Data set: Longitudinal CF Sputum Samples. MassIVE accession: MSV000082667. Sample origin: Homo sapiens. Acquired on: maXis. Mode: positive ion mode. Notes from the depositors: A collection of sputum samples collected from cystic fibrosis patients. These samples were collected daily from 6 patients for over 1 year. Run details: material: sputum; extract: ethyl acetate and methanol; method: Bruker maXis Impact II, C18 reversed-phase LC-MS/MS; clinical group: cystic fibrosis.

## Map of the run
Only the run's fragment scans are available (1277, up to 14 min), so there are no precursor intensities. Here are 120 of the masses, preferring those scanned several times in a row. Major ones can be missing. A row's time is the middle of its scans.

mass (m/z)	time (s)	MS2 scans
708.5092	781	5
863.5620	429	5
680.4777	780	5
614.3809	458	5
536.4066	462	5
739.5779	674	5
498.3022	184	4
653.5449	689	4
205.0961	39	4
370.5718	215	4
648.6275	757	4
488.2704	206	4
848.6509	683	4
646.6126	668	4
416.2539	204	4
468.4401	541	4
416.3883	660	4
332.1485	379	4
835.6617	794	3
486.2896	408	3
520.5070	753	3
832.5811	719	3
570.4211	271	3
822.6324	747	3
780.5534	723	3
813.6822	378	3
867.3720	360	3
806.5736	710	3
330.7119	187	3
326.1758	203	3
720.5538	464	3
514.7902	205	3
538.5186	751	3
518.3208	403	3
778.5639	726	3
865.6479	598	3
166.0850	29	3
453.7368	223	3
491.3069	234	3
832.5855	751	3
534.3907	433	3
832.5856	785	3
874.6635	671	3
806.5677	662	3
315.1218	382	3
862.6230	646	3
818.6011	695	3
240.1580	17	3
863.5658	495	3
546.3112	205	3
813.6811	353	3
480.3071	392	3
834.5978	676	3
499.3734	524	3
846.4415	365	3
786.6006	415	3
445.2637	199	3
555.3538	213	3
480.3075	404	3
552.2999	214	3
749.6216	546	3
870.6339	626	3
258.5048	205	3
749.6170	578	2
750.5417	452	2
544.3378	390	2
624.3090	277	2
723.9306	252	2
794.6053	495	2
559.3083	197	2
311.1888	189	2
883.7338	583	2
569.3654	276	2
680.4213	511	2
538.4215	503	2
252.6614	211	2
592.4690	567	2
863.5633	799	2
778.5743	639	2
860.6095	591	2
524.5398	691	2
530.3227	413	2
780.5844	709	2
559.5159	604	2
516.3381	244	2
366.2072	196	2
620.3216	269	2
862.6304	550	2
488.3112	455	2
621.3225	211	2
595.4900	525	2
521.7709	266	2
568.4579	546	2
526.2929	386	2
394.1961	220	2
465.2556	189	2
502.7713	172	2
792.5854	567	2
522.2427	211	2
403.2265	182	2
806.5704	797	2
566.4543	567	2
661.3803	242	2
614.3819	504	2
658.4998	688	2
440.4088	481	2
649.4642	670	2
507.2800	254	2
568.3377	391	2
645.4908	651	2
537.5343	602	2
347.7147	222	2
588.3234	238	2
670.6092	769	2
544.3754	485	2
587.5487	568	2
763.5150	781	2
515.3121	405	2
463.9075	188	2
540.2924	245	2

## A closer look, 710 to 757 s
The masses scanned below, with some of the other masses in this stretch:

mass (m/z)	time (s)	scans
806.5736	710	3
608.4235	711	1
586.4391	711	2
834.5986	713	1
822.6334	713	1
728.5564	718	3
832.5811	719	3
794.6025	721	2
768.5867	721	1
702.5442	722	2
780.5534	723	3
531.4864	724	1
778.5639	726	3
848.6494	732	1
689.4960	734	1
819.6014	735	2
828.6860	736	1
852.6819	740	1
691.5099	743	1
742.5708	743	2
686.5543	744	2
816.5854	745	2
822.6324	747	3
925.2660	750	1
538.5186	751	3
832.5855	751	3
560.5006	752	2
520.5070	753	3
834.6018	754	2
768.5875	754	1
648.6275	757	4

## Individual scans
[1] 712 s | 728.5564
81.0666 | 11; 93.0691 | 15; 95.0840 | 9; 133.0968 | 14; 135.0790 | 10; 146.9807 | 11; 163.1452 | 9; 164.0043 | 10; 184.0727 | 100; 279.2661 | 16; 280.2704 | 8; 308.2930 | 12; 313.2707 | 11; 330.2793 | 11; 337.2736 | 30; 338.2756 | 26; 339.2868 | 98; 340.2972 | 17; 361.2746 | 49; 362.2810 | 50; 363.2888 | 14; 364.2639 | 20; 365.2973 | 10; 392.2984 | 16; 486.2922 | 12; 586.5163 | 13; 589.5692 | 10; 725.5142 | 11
A weak lead: PE O-36:3, C41H78NO7P, [M+H]+. Confidence 0.53.
Fragment ions: 586.5163: C38H68NO3+; 486.2922: C25H45NO6P+; 361.2746: C26H35N+•; 340.2972: C24H38N+; 339.2868: C21H39O3+; 337.2736: C24H35N+•; 313.2707: C19H37O3+; 308.2930: C20H38NO+; 279.2661: C19H35O+; 135.0790: C9H11O+; 95.0840: C7H11+; 93.0691: C7H9+

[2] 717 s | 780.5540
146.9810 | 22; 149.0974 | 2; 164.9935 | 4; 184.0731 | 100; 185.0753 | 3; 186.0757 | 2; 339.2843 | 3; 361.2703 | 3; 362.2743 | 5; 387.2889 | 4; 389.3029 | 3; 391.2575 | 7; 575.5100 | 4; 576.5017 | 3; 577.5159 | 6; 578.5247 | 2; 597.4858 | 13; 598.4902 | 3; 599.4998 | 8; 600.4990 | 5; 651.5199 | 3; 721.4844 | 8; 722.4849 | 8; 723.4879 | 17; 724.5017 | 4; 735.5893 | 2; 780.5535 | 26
Best ion formula, uncertain: C42H80NNaO8P+.

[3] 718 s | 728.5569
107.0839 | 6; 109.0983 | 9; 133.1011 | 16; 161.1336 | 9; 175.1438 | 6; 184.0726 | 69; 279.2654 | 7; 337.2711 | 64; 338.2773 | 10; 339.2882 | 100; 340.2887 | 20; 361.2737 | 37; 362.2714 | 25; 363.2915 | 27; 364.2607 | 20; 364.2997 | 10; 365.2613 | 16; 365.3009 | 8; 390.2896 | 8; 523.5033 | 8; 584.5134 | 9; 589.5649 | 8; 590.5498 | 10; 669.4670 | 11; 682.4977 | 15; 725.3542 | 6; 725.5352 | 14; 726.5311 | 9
Best ion formula, uncertain: C41H79NO7P+. Confidence 0.83. Likely class: Glycerophospholipids.
Fragment ions: 584.5134: C35H71NO3P+; 523.5033: C34H67O3+; 365.3009: C23H41O3+; 364.2607: C25H34NO+; 361.2737: C26H35N+•; 339.2882: C21H39O3+; 337.2711: C21H37O3+; 279.2654: C19H35O+; 133.1011: C10H13+; 107.0839: C8H11+

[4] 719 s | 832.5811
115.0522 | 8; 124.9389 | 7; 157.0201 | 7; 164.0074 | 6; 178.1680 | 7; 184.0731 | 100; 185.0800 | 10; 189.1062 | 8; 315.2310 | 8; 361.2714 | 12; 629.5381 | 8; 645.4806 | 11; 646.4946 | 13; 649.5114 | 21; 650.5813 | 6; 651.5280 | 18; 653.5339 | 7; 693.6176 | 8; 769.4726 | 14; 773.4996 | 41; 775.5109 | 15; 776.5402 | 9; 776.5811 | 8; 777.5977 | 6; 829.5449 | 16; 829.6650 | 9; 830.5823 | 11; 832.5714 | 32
Best ion formula, uncertain: C48H83NO8P+.

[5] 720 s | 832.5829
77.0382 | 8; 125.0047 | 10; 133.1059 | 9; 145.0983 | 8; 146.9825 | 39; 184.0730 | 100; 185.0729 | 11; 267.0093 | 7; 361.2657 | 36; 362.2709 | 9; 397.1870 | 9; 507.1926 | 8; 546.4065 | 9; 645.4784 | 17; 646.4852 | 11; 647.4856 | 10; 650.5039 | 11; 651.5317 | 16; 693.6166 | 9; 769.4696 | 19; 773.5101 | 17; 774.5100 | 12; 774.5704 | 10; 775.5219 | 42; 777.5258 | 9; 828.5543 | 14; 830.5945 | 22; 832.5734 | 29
Likely the lipid PC 40:7 (C48H82NO8P, [M+H]+). Confidence 0.75.
Fragment ions: 832.5734: C48H83NO8P+ (precursor); 775.5219: C45H76O8P+ (C3H7N lost); 774.5704: C46H81NO6P+ (C2H2O2 lost); 774.5100: C45H75O8P+•; 773.5101: C45H74O8P+ (C3H9N lost); 693.6166: C47H81O3+; 651.5317: C43H71O4+; 645.4784: C36H70O7P+; 146.9825: C4H4O4P+; 77.0382: C6H5+

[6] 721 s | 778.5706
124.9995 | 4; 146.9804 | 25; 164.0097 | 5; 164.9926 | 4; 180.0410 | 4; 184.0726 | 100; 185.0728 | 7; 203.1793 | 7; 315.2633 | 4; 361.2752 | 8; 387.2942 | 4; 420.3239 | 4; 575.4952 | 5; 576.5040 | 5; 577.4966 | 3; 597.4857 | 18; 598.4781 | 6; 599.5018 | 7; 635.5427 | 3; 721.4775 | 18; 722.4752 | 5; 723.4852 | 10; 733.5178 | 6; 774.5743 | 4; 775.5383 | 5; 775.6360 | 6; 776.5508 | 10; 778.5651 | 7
Best ion formula, uncertain: C45H81NO7P+.
Fragment ions: 778.5651: C45H81NO7P+ (precursor); 576.5040: C33H71NO4P+; 164.9926: C4H6O5P+; 164.0097: C4H7NO4P+; 124.9995: C2H6O4P+

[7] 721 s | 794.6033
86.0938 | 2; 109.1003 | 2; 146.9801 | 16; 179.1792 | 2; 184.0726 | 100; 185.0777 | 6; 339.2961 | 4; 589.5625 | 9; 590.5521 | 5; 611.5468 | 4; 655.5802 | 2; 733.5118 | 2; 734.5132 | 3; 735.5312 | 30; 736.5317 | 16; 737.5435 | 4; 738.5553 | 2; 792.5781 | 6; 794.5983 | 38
Likely formula C46H84NO7P ([M+H]+, ion C46H85NO7P+). Confidence 0.90. Likely class: Glycerophospholipids. A better scan would help confirm this.
Fragment ions: 794.5983: C46H85NO7P+ (precursor); 737.5435: C43H78O7P+ (C3H7N lost); 736.5317: C43H77O7P+•

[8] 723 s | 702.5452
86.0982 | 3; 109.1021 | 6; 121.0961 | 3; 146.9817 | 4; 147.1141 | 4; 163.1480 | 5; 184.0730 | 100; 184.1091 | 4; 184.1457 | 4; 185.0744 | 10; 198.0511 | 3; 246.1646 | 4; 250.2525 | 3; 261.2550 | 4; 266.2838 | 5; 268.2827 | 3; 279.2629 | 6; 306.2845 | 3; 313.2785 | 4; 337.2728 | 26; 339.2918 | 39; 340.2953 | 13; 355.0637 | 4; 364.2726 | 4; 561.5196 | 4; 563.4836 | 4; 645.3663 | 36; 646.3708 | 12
Best ion formula, uncertain: C39H77NO7P+. Confidence 0.85. Likely class: Glycerophospholipids. A better scan would help confirm this.
Fragment ions: 561.5196: C37H69O3+; 337.2728: C21H37O3+

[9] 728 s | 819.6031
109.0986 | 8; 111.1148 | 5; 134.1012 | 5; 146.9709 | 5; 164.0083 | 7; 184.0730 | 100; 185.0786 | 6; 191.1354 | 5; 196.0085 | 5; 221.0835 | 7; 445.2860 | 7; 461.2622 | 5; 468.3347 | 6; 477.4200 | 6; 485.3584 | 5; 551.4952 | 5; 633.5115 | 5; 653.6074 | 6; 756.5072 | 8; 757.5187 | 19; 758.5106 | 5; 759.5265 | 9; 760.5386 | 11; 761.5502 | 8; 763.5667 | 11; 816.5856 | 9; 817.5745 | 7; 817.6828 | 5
Best ion formula, uncertain: C48H85NO7P+. What was isolated is the M+1 isotope of that ion.

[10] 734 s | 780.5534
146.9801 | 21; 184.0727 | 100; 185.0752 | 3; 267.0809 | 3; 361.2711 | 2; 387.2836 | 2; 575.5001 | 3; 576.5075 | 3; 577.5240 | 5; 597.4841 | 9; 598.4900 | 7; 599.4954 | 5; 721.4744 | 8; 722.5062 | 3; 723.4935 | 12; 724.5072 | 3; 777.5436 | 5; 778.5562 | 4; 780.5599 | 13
Best ion formula, uncertain: C42H80NNaO8P+. Confidence 0.62. Likely class: Glycerophospholipids.
Fragment ions: 721.4744: C39H71NaO8P+ (C3H9N lost); 146.9801: C2H5NaO4P+

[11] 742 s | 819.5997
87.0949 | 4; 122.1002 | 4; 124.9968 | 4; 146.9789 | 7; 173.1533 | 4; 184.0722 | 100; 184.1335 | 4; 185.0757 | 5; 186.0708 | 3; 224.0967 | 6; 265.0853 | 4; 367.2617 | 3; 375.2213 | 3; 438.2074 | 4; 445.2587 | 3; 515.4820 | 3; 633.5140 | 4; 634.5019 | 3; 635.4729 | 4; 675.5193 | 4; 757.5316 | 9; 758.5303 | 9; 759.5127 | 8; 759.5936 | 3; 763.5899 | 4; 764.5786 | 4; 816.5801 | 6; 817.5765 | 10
Likely formula C47H83N2O7P ([M+H]+, ion C47H84N2O7P+). Confidence 0.75.
Fragment ions: 763.5899: C46H84O6P+ (CN2O lost); 124.9968: C4HN2O3+

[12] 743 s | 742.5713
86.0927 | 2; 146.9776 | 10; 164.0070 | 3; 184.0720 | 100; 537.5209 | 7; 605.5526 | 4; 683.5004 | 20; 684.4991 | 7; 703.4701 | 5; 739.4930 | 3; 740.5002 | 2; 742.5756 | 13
Likely formula C42H80NO7P ([M+H]+, ion C42H81NO7P+). Confidence 0.85. Likely class: Glycerophospholipids. A better scan would help confirm this.
Fragment ions: 742.5756: C42H81NO7P+ (precursor); 537.5209: C35H69O3+

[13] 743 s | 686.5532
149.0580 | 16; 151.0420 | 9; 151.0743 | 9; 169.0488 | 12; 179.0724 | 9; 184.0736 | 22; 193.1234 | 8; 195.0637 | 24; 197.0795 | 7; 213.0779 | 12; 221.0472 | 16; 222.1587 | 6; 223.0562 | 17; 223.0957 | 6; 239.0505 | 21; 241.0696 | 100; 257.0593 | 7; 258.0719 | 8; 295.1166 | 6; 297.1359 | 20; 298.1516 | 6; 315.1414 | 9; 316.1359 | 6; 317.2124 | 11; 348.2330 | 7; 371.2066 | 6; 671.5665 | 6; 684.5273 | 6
Best ion formula, uncertain: C39H76NO8+. A better scan would help confirm this. Confidence 0.75.
Fragment ions: 317.2124: C23H27N+•; 316.1359: C14H22NO7+; 315.1414: C15H23O7+; 295.1166: C15H19O6+; 241.0696: C11H13O6+; 223.0957: C12H15O4+; 213.0779: C13H11NO2+•; 197.0795: C10H13O4+; 195.0637: C10H11O4+; 169.0488: C8H9O4+; 151.0743: C9H11O2+; 149.0580: C9H9O2+

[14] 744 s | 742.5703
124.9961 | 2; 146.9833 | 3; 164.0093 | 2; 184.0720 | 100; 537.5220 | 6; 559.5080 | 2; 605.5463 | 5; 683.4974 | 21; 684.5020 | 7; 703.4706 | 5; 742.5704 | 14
Likely the lipid PC O-34:3 (C42H80NO7P, [M+H]+). Confidence 0.77.
Fragment ions: 742.5704: C42H81NO7P+ (precursor); 683.4974: C39H72O7P+ (C3H9N lost); 605.5463: C39H73O4+; 537.5220: C35H69O3+

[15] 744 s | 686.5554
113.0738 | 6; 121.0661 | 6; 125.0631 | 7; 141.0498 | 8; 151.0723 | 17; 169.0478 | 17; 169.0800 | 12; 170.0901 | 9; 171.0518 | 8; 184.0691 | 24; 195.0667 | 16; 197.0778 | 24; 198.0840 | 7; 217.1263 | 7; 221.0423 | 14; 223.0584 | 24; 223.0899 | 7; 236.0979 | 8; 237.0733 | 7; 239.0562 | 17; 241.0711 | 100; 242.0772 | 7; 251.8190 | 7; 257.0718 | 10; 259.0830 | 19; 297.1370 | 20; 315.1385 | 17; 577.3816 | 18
Best ion formula, uncertain: C39H76NO8+. A better scan would help confirm this.

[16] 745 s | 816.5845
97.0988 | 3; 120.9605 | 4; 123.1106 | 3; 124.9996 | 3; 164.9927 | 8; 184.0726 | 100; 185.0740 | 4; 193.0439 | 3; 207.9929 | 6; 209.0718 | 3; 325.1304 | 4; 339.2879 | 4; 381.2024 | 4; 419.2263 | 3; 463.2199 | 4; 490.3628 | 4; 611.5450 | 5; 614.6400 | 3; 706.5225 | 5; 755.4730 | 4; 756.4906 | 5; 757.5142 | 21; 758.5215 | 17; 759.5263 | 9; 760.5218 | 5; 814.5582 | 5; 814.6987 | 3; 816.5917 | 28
Best ion formula, uncertain: C48H83NO7P+. A better scan would help confirm this. Confidence 0.63.
Fragment ions: 816.5917: C48H83NO7P+ (precursor); 760.5218: C44H75NO7P+ (C4H8 lost); 759.5263: C45H76O7P+ (C3H7N lost); 758.5215: C45H75O7P+•; 757.5142: C45H74O7P+ (C3H9N lost); 611.5450: C38H76O3P+; 463.2199: C25H36O6P+; 164.9927: C4H6O5P+

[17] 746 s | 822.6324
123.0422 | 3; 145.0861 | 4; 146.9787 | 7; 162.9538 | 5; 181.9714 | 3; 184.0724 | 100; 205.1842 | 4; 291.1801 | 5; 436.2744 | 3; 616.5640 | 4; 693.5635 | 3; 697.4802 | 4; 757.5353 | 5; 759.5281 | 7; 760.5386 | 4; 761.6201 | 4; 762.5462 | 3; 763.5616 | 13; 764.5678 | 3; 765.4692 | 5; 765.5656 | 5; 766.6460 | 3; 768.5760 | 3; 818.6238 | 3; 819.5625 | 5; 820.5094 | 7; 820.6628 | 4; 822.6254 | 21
Likely the lipid PC O-40:5 (C48H88NO7P, [M+H]+). Confidence 0.75.
Fragment ions: 822.6254: C48H89NO7P+ (precursor); 763.5616: C45H80O7P+ (C3H9N lost); 616.5640: C40H74NO3+

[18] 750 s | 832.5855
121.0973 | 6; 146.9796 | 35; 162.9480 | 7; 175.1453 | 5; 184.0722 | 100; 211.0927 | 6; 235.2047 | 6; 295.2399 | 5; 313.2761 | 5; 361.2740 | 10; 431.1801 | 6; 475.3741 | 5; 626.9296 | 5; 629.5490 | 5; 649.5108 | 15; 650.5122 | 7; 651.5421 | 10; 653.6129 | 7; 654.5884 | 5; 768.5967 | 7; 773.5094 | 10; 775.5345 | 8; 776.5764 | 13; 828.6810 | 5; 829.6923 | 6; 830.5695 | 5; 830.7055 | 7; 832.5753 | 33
Likely the lipid PC 40:7 (C48H82NO8P, [M+H]+). Confidence 0.75.
Fragment ions: 773.5094: C45H74O8P+ (C3H9N lost); 475.3741: C30H51O4+; 295.2399: C22H31+; 235.2047: C16H27O+

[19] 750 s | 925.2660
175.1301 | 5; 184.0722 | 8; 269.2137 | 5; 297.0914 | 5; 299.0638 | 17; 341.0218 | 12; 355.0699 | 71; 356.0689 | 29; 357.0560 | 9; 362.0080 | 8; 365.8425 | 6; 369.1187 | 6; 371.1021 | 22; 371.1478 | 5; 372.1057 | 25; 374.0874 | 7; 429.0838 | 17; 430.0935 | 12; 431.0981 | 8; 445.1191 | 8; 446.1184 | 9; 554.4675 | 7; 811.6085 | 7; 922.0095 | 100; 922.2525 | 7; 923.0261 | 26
Reads as siloxane background ion. A better scan would help confirm this. Confidence 0.93.

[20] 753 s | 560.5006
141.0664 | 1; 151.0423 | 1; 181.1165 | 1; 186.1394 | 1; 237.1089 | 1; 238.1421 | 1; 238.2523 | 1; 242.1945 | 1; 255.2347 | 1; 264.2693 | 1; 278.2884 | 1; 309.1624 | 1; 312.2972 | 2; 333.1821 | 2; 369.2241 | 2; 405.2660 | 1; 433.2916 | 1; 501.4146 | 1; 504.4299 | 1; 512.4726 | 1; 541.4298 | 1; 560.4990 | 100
Ion formula C34H67NNaO3+; adduct and structure open. Another ion of the same compound would help confirm this.

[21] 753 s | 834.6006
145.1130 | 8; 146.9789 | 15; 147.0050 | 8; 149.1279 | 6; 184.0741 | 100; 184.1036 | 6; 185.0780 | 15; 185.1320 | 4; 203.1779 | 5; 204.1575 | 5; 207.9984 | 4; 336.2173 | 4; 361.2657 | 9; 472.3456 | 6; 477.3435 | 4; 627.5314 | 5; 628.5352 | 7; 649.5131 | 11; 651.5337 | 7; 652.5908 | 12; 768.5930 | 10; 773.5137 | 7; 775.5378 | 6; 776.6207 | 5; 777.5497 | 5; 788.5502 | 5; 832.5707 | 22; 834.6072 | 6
Likely the lipid PC 40:6 (C48H84NO8P, [M+H]+). Confidence 0.75.
Fragment ions: 788.5502: C46H79NO7P+ (C2H6O lost); 628.5352: C37H75NO4P+; 627.5314: C41H71O4+; 477.3435: C29H50O3P+; 207.9984: C5H7NO6P+; 204.1575: C10H22NO3+; 203.1779: C15H23+; 147.0050: CH8O6P+

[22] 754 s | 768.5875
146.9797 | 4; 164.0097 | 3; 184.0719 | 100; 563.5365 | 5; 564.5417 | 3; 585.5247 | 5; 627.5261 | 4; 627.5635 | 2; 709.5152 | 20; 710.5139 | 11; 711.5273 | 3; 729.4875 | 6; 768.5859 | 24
Best ion formula, uncertain: C44H83NO7P+. A better scan would help confirm this. Confidence 0.73.
Fragment ions: 768.5859: C44H83NO7P+ (precursor); 709.5152: C41H74O7P+ (C3H9N lost); 627.5261: C41H71O4+; 563.5365: C37H71O3+

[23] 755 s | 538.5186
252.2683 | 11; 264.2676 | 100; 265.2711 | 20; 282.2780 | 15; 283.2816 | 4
The fragments point to ceramide: Cer 18:1;O2/16:0, C34H67NO3, [M+H]+. Double-bond positions are not determined.
Fragment ions: 282.2780: C18H36NO+; 264.2676: C18H34N+

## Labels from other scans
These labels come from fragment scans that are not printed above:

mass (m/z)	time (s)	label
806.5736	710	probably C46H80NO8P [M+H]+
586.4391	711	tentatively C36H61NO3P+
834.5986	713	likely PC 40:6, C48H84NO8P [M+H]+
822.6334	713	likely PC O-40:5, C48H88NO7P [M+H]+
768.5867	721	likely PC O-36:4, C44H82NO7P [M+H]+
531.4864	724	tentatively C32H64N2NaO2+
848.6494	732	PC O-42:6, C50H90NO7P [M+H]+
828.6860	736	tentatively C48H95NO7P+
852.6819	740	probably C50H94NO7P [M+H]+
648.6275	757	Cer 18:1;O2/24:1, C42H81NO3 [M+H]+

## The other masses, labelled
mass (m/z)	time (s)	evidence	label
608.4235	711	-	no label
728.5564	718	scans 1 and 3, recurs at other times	tentatively PE O-36:3, C41H78NO7P [M+H]+ (perhaps background, or a peak's tail)
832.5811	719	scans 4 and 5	likely PC 40:7, C48H82NO8P [M+H]+
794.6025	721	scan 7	probably C46H84NO7P [M+H]+
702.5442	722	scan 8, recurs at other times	tentatively C39H77NO7P+ (perhaps background, or a peak's tail)
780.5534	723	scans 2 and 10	tentatively C42H80NNaO8P+
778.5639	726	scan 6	tentatively C45H81NO7P+
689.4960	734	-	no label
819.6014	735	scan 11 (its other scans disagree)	probably C47H83N2O7P [M+H]+
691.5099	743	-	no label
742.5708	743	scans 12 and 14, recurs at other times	likely PC O-34:3, C42H80NO7P [M+H]+ (perhaps background, or a peak's tail)
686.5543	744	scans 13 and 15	tentatively C39H76NO8+
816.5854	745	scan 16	tentatively C48H83NO7P+
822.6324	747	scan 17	likely PC O-40:5, C48H88NO7P [M+H]+
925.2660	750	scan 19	probably a siloxane background ion
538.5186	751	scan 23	Cer 18:1;O2/16:0, C34H67NO3 [M+H]+
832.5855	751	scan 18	likely PC 40:7, C48H82NO8P [M+H]+
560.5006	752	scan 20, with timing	probably [M+Na]+ of the molecule that gives 538.5186 (Cer 18:1;O2/16:0)
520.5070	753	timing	probably [M+H-H2O]+ of the molecule that gives 538.5186 (Cer 18:1;O2/16:0)
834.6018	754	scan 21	likely PC 40:6, C48H84NO8P [M+H]+
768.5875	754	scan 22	tentatively C44H83NO7P+

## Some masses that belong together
- At 751 s, 3 masses probably come from one molecule, Cer 18:1;O2/16:0 (C34H67NO3): 538.5186 [M+H]+, 560.5006 [M+Na]+ and 520.5070 [M+H-H2O]+.